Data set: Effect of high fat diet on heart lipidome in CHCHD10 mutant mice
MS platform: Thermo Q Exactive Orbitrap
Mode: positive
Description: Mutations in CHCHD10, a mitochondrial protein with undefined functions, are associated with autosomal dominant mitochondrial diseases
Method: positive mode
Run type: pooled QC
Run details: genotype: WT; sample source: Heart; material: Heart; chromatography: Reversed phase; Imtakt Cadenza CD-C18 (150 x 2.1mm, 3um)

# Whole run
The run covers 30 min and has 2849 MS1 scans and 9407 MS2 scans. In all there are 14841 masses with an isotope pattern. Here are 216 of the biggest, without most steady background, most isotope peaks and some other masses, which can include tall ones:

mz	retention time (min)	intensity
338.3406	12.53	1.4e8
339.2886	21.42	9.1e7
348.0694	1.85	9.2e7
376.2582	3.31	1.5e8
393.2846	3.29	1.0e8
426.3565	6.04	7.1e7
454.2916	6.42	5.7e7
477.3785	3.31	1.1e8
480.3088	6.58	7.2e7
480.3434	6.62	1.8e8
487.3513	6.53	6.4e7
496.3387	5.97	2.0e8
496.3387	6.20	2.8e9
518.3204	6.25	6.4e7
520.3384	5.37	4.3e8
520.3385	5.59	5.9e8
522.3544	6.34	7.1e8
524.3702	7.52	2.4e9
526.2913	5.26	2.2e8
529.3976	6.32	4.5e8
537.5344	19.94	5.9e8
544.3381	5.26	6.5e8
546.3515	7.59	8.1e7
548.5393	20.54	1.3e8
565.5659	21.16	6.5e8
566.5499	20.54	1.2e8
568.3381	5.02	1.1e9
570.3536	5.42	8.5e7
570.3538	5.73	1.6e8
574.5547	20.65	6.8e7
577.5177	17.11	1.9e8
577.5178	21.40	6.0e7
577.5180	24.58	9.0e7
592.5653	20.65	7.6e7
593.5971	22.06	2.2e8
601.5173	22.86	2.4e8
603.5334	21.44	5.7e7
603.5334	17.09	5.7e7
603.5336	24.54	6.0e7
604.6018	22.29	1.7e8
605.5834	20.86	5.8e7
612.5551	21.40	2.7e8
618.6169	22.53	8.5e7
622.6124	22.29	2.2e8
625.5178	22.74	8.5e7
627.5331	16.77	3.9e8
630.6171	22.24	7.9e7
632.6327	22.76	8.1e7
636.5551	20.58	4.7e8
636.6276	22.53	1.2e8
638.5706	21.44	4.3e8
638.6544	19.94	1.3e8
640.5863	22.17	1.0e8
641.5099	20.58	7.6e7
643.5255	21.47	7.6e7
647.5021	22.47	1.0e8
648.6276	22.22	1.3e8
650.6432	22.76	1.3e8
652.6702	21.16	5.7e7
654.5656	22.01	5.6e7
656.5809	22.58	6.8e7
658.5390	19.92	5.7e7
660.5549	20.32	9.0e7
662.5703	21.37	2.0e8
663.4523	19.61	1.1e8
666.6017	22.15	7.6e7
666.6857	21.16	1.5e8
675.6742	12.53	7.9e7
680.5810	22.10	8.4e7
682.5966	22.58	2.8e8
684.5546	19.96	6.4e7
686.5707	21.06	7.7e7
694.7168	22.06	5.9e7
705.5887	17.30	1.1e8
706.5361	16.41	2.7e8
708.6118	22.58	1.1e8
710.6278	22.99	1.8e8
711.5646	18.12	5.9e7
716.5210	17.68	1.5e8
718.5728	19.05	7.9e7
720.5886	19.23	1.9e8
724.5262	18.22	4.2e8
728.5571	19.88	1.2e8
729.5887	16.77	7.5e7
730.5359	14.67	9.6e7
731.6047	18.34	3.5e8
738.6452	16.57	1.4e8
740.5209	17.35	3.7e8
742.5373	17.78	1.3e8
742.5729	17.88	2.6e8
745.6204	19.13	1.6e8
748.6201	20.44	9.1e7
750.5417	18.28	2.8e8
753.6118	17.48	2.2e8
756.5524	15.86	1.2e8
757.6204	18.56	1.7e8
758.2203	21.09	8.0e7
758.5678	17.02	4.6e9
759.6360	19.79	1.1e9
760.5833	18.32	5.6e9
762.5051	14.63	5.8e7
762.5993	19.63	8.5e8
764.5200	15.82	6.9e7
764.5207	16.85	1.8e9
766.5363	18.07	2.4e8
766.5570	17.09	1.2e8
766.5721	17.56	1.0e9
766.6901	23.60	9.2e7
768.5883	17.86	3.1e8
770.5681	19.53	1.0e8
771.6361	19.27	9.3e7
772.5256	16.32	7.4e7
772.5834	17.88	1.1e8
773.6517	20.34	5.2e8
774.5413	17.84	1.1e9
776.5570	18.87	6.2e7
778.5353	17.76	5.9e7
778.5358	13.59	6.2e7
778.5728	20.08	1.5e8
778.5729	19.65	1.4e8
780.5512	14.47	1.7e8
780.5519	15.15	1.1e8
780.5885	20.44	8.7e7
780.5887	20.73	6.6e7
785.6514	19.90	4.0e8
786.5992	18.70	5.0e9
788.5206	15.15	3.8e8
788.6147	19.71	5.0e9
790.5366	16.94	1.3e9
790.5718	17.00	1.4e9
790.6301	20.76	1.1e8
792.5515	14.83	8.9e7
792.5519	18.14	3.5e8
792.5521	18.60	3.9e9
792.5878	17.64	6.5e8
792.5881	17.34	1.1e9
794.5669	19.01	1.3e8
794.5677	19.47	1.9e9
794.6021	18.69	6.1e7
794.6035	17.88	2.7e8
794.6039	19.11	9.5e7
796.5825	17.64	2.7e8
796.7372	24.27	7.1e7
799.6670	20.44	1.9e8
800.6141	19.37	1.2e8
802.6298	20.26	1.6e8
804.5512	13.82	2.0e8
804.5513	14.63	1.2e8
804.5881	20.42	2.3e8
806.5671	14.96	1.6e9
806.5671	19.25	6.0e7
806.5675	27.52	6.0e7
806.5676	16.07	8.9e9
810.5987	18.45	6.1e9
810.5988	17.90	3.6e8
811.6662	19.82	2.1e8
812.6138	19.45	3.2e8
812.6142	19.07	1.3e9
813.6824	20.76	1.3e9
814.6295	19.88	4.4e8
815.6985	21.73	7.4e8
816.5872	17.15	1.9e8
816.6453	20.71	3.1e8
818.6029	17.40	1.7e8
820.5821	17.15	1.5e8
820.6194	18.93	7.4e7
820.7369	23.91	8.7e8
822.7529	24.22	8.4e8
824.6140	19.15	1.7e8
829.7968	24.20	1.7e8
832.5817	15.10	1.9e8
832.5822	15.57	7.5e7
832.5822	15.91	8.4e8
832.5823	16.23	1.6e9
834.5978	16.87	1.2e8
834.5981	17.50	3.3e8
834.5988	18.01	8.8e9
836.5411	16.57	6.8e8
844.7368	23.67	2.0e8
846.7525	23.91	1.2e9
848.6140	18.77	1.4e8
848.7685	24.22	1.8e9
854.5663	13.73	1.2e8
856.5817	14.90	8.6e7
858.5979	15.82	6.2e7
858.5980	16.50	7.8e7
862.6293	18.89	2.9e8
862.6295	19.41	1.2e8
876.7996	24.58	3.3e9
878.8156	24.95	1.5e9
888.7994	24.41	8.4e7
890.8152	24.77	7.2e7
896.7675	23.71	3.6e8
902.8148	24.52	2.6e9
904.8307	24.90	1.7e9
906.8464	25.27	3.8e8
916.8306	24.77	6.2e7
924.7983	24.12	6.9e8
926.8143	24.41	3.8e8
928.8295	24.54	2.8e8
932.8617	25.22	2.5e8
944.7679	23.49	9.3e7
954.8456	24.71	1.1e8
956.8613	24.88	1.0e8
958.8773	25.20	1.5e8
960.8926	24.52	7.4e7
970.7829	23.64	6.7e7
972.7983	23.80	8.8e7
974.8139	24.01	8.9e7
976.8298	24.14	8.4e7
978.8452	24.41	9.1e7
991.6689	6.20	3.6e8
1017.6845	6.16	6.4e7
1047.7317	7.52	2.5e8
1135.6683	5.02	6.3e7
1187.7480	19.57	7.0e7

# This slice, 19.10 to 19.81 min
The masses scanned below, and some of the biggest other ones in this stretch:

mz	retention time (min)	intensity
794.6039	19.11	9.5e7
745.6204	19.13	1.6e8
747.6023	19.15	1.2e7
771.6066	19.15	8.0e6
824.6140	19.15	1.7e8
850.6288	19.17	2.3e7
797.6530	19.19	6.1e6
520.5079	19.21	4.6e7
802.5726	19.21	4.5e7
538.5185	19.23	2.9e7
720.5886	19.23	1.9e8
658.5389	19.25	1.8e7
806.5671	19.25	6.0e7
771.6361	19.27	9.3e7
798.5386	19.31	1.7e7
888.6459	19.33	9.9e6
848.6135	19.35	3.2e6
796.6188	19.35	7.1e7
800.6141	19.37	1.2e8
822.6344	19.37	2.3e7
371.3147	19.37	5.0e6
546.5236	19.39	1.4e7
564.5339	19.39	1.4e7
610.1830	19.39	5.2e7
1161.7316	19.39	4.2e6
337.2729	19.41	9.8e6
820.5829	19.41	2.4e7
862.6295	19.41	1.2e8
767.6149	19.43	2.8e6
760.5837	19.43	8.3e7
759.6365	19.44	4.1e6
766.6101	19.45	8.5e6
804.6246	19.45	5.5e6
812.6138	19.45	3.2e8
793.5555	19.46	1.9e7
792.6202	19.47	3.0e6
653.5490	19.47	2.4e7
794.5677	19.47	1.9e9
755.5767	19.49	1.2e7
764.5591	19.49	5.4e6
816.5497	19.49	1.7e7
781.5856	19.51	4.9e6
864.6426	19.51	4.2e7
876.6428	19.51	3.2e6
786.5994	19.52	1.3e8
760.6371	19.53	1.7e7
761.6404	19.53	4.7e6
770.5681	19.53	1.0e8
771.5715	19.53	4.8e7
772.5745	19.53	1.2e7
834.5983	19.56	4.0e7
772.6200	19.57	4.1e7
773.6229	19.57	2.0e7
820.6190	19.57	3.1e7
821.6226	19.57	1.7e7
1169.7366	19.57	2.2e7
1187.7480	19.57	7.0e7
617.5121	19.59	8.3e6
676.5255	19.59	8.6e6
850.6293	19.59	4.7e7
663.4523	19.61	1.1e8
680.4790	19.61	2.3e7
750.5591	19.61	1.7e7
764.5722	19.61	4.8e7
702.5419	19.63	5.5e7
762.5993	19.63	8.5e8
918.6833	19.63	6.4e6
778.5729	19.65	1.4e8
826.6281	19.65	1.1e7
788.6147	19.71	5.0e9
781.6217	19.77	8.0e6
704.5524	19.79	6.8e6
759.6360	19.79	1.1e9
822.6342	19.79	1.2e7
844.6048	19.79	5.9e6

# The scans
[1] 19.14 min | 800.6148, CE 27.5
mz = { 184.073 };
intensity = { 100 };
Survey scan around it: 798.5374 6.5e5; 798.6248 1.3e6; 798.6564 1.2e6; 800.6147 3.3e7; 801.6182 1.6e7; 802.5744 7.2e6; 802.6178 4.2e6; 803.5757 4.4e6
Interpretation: Likely formula C45H86NO8P ([M+H]+, ion C45H87NO8P+). Likely class: Glycerophospholipids.

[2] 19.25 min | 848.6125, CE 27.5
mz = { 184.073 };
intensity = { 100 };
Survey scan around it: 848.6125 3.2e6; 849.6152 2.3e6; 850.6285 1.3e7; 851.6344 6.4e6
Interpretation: Likely formula C49H86NO8P ([M+H]+, ion C49H87NO8P+). Likely class: Glycerophospholipids.

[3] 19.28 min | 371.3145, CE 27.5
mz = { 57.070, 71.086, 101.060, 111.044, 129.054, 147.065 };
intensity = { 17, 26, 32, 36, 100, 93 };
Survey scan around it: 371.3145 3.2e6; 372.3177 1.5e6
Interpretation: Assigned product ions: 147.065 C6H11O4+, 129.054 C6H9O3+, 111.044 C6H7O2+, 101.060 C5H9O2+, 71.086 C5H11+, 57.070 C4H9+. C22H42O4, seen as [M+H]+. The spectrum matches Di(2-ethylhexyl) adipate, CCCCC(CC)COC(=O)CCCCC(=O)OCC(CC)CCCC (MSI level 2). (Lipids and lipid-like molecules / Fatty Acyls)

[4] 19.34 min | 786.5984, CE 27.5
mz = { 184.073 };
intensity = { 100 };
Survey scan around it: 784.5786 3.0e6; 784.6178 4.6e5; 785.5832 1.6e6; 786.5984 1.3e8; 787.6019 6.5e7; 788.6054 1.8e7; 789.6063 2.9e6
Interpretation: The ion is C44H85NO8P+. Likely class: Glycerophospholipids.

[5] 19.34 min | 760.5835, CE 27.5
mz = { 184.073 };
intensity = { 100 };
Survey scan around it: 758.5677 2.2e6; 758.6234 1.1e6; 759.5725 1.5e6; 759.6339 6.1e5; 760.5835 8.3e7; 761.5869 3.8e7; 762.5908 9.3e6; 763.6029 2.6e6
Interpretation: Likely formula C42H82NO8P ([M+H]+, ion C42H83NO8P+). Likely class: Glycerophospholipids.

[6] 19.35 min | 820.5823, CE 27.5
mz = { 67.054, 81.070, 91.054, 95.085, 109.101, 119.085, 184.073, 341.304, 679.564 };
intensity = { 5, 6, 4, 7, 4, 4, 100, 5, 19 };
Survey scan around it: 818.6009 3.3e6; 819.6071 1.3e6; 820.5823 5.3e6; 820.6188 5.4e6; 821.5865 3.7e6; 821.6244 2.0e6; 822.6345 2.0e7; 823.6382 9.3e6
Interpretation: Fragment formulas: 341.304 C21H41O3+, 95.085 C7H11+, 81.070 C6H9+, 67.054 C5H7+. The ion is C47H83NO8P+. Likely class: Glycerophospholipids.

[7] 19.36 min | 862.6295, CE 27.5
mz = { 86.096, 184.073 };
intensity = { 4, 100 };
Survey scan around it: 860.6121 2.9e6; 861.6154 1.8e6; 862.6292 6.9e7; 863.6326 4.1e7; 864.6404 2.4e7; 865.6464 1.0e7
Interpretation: Likely formula C50H88NO8P ([M+H]+, ion C50H89NO8P+). Likely class: Glycerophospholipids.

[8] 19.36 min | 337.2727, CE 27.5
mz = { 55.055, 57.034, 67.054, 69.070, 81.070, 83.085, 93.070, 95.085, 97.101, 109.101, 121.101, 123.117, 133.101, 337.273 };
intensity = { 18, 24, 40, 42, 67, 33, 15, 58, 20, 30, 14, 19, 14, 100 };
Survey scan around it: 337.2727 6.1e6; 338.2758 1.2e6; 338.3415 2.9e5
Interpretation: Fragment formulas: 95.085 C7H11+, 81.070 C6H9+, 69.070 C5H9+, 67.054 C5H7+. The ion is C21H37O3+.

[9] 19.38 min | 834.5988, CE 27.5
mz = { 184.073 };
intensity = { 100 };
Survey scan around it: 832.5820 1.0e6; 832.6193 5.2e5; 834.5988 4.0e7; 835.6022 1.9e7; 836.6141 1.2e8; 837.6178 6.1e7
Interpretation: Likely formula C48H84NO8P ([M+H]+, ion C48H85NO8P+). Likely class: Glycerophospholipids.

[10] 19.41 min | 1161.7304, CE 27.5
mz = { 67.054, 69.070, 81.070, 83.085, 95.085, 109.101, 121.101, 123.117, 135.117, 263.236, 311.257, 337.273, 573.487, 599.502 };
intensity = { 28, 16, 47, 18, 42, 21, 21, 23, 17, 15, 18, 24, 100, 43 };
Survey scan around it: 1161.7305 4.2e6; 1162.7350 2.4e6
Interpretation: Fragment formulas: 337.273 C21H37O3+, 95.085 C7H11+, 81.070 C6H9+, 67.054 C5H7+. Best ion formula, uncertain: C61H111O16P2+.
Candidates for C61H110O16P2 [M+H]+, with the chance of each:
CCCCCC=CCC=CCCCCCCCC(=O)OCC(COP(=O)(O)OCC(O)COP(=O)(O)OCC(O)COC(=O)CCCCCCCC=CCCCCCC)OC(=O)CCCCCCCC=CCC=CCCCCC: 0.06
CCCCCC=CCC=CCCCCCCCC(=O)OCC(O)COP(=O)(O)OCC(O)COP(=O)(O)OCC(COC(=O)CCCCCCCC=CCC=CCCCCC)OC(=O)CCCCCCCC=CCCCCCC: 0.06
CCCCCC=CCC=CCCCCCCCC(=O)OCC(O)COP(=O)(O)OCC(O)COP(=O)(O)OCC(COC(=O)CCCCCCCC=CCCCCCC)OC(=O)CCCCCCCC=CCC=CCCCCC: 0.04
none of these: 0.84

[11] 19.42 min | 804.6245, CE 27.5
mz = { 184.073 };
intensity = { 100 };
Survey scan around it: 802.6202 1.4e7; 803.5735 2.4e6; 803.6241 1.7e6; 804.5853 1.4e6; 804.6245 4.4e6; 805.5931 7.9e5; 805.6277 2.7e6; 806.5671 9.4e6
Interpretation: Tentatively the lipid PC O-40:5 (C48H88NO7P, [M+H-H2O]+). Another ion of the same compound would help confirm this.

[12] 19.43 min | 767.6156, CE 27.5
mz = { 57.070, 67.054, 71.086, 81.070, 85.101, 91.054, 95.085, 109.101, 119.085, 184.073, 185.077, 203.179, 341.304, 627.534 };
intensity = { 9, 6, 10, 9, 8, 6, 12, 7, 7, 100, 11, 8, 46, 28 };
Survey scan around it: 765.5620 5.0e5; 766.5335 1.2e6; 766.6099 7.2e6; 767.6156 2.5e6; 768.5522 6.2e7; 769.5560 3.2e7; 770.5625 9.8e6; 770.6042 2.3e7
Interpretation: By mass alone: 95.085 C7H11+, 85.101 C6H13+, 81.070 C6H9+, 71.086 C5H11+, 57.070 C4H9+. Formula: undetermined. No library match.

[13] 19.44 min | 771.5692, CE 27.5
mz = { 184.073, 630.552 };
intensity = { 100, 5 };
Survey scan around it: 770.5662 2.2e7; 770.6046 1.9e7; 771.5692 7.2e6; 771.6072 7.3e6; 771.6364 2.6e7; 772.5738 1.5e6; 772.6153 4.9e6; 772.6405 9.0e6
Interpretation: The ion is C43H81NO8P+. Likely class: Glycerophospholipids. The selected precursor is its M+1 isotope peak. The spectrum may be mixed.

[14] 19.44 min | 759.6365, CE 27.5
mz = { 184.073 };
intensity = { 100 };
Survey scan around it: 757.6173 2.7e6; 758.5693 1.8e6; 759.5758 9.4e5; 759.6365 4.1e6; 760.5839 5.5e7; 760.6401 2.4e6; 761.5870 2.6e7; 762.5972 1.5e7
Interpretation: Lipid SM 38:1;O2 (C43H87N2O6P, [M+H]+); chains and positions are not fixed.

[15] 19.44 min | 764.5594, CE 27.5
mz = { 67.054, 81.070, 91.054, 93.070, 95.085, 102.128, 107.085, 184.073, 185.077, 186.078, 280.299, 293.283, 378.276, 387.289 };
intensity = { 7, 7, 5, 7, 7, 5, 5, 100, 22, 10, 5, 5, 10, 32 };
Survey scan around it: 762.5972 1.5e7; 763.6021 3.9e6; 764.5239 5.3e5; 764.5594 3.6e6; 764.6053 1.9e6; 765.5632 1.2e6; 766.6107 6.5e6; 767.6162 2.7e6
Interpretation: Assigned product ions: 387.289 C25H39O3+, 378.276 C19H41NO4P+. Level 3: PC O-36:6 | C44H78NO7P | [M+H]+.

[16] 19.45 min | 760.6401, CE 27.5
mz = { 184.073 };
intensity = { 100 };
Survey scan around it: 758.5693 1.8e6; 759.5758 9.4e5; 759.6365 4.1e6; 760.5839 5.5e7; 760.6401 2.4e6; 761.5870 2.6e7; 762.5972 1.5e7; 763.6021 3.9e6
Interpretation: Lipid SM 38:1;O2 (C43H87N2O6P, [M+H]+); chains and positions are not fixed. The selected precursor is its M+1 isotope peak. The spectrum may be mixed.

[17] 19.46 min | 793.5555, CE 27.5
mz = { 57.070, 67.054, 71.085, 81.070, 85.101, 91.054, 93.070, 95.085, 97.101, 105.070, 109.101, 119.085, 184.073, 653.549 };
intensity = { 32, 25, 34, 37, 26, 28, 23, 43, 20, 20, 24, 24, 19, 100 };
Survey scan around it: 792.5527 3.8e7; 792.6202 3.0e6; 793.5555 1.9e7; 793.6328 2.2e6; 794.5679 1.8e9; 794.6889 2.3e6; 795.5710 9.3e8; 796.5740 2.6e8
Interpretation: Best ion formula, uncertain: C45H79NO8P+. Likely class: Glycerophospholipids. The selected precursor is its M+1 isotope peak.

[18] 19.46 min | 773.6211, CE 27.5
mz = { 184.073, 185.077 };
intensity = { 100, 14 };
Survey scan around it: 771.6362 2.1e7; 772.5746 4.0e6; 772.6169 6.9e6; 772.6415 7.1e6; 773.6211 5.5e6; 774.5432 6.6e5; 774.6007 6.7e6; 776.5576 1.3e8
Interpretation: Probably PC O-36:2, C44H86NO7P, as [M+H]+. The selected precursor is its M+1 isotope peak.

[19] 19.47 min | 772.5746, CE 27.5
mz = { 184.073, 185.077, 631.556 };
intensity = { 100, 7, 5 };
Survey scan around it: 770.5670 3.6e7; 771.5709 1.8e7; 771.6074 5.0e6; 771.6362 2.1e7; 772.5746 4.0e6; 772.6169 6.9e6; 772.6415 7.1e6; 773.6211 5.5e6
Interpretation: Best ion formula, uncertain: C43H81NO8P+. Likely class: Glycerophospholipids. The selected precursor is its M+2 isotope peak. The spectrum may be mixed.

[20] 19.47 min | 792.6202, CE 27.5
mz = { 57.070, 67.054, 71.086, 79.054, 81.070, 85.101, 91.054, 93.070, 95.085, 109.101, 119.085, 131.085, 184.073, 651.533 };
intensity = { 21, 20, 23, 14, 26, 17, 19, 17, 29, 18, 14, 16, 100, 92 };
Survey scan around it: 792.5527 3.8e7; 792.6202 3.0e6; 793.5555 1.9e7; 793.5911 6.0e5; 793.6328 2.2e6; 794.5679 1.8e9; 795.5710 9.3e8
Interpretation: By mass alone: 95.085 C7H11+, 81.070 C6H9+, 71.086 C5H11+, 67.054 C5H7+, 57.070 C4H9+. Formula: undetermined. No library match. The spectrum may be mixed.

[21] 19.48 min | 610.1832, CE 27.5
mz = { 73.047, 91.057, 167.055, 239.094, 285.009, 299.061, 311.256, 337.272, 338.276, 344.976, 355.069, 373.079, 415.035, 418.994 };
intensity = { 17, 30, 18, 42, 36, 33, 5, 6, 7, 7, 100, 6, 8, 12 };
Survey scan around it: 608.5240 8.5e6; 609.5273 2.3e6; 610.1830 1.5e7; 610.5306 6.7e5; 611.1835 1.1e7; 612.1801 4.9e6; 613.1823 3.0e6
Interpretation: Reads as siloxane background ion.

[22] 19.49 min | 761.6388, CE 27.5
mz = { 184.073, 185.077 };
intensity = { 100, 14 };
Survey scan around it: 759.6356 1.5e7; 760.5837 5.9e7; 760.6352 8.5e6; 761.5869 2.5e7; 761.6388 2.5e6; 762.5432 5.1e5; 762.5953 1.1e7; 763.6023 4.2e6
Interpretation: Lipid SM 38:1;O2 (C43H87N2O6P, [M+H]+); chains and positions are not fixed. The selected precursor is its M+2 isotope peak. The spectrum may be mixed.

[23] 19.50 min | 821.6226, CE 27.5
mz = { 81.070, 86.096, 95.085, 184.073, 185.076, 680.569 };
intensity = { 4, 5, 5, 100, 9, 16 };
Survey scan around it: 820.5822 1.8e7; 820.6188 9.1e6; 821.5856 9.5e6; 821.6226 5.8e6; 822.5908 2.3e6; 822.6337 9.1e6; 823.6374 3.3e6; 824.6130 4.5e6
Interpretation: Probably PC O-40:6, C48H86NO7P, as [M+H]+. The selected precursor is its M+1 isotope peak. The spectrum may be mixed.

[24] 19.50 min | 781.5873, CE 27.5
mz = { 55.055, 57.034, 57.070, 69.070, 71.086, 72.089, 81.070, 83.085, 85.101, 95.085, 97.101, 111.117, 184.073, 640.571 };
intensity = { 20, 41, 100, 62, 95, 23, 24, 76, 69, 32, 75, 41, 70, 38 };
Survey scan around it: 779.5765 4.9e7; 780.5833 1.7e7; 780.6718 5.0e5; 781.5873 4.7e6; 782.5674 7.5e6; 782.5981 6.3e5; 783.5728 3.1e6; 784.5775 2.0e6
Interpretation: Best ion formula, uncertain: C44H82N2O7P+. Another ion of the same compound would help confirm this.

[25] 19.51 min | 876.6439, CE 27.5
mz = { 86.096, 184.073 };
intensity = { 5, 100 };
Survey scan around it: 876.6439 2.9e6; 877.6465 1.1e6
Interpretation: Likely formula C51H90NO8P ([M+H]+, ion C51H91NO8P+). Likely class: Glycerophospholipids.

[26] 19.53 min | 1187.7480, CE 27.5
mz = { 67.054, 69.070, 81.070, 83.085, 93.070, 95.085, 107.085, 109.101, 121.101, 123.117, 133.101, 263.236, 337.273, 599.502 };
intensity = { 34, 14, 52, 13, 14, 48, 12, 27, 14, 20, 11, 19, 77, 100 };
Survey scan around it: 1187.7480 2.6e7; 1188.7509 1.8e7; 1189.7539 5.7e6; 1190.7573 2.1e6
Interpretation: Fragments: 337.273 C21H37O3+, 95.085 C7H11+, 81.070 C6H9+, 67.054 C5H7+. Best ion formula, uncertain: C63H113O16P2+.

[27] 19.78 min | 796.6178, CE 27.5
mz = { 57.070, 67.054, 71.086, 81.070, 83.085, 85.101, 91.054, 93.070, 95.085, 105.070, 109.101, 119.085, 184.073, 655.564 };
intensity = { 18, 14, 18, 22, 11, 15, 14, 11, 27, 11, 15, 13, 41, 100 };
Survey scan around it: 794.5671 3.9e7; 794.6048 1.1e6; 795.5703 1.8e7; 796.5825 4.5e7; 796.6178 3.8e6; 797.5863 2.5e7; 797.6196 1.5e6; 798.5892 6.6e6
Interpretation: Best ion formula, uncertain: C46H87NO7P+. Another ion of the same compound would help confirm this. The spectrum may be mixed.

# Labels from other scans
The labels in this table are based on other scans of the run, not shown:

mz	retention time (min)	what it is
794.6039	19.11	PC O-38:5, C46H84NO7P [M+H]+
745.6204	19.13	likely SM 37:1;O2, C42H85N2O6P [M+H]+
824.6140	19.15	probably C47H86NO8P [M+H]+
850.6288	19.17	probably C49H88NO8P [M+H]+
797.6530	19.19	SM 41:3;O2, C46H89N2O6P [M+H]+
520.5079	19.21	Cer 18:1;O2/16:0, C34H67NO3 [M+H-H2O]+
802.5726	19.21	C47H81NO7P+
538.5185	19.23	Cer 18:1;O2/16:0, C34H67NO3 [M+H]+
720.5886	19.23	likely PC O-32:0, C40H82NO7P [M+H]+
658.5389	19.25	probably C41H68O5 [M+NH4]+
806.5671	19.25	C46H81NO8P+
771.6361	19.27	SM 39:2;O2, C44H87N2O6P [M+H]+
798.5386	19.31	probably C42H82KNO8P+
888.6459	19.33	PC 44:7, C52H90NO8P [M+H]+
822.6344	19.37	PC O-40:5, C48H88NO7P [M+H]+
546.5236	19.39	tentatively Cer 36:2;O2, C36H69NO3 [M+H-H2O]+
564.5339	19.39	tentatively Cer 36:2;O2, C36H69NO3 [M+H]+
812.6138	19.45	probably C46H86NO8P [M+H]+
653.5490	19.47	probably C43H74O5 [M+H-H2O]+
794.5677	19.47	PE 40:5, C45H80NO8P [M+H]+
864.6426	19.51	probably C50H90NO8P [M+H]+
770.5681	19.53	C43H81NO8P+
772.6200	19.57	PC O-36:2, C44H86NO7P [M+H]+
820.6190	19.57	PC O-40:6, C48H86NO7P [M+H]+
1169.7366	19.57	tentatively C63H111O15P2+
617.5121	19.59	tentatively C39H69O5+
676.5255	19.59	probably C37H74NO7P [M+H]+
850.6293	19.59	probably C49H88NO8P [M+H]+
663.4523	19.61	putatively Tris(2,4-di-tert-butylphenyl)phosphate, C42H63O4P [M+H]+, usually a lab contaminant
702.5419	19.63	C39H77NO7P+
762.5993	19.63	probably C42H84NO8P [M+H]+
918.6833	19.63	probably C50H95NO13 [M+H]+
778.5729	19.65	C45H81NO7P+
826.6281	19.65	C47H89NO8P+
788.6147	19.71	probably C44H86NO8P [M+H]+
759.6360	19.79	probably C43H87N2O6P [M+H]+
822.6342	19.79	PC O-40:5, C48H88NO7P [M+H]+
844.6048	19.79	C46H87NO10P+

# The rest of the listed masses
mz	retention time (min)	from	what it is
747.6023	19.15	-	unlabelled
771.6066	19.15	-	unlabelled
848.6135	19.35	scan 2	probably C49H86NO8P [M+H]+
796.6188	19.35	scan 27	tentatively C46H87NO7P+ (the spectrum may be mixed)
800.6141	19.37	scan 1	probably C45H86NO8P [M+H]+
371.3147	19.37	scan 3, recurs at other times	putatively Di(2-ethylhexyl) adipate, C22H42O4 [M+H]+, usually a lab contaminant (perhaps background, or a peak's tail)
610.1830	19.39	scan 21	probably a siloxane background ion
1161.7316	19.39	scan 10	tentatively C61H111O16P2+
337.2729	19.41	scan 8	C21H37O3+
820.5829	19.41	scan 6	C47H83NO8P+
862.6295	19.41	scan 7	probably C50H88NO8P [M+H]+
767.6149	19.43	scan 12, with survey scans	probably an isotope peak of 766.6101
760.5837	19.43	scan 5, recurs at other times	probably C42H82NO8P [M+H]+ (perhaps background, or a peak's tail)
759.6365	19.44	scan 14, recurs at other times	SM 38:1;O2, C43H87N2O6P [M+H]+ (perhaps background, or a peak's tail)
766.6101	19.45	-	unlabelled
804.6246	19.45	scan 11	tentatively PC O-40:5, C48H88NO7P [M+H-H2O]+
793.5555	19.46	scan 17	perhaps an isotope peak of C45H79NO8P+
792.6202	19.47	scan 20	unlabelled
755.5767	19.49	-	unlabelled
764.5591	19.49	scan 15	PC O-36:6, C44H78NO7P [M+H]+
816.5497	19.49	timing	probably [M+Na]+ of the molecule that gives 794.5677 (PE 40:5)
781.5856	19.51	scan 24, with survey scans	probably an isotope peak of 778.5729, and not the ion that its scan alone suggests
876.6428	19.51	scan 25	probably C51H90NO8P [M+H]+
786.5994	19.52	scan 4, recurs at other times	C44H85NO8P+ (perhaps background, or a peak's tail)
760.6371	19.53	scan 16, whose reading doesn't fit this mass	unlabelled
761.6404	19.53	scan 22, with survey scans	probably an isotope peak of 760.6371
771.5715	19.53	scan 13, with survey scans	probably an isotope peak of 770.5681
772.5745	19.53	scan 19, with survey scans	probably an isotope peak of 770.5681
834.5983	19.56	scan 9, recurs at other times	probably C48H84NO8P [M+H]+ (perhaps background, or a peak's tail)
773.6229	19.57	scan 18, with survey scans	probably an isotope peak of 772.6200
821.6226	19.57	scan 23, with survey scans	probably an isotope peak of 820.6190
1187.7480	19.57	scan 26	tentatively C63H113O16P2+
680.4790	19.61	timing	probably [M+NH4]+ of the molecule that gives 663.4523 (putatively Tris(2,4-di-tert-butylphenyl)phosphate), usually a lab contaminant
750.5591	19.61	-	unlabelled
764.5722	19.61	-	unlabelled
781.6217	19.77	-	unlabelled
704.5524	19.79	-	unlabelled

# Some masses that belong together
- At 19.47 min, 2 masses probably come from one molecule, PE 40:5 (C45H80NO8P): 794.5677 [M+H]+ and 816.5497 [M+Na]+.
- At 19.61 min, 2 masses probably come from one molecule, putatively Tris(2,4-di-tert-butylphenyl)phosphate (C42H63O4P), usually a lab contaminant: 663.4523 [M+H]+ and 680.4790 [M+NH4]+.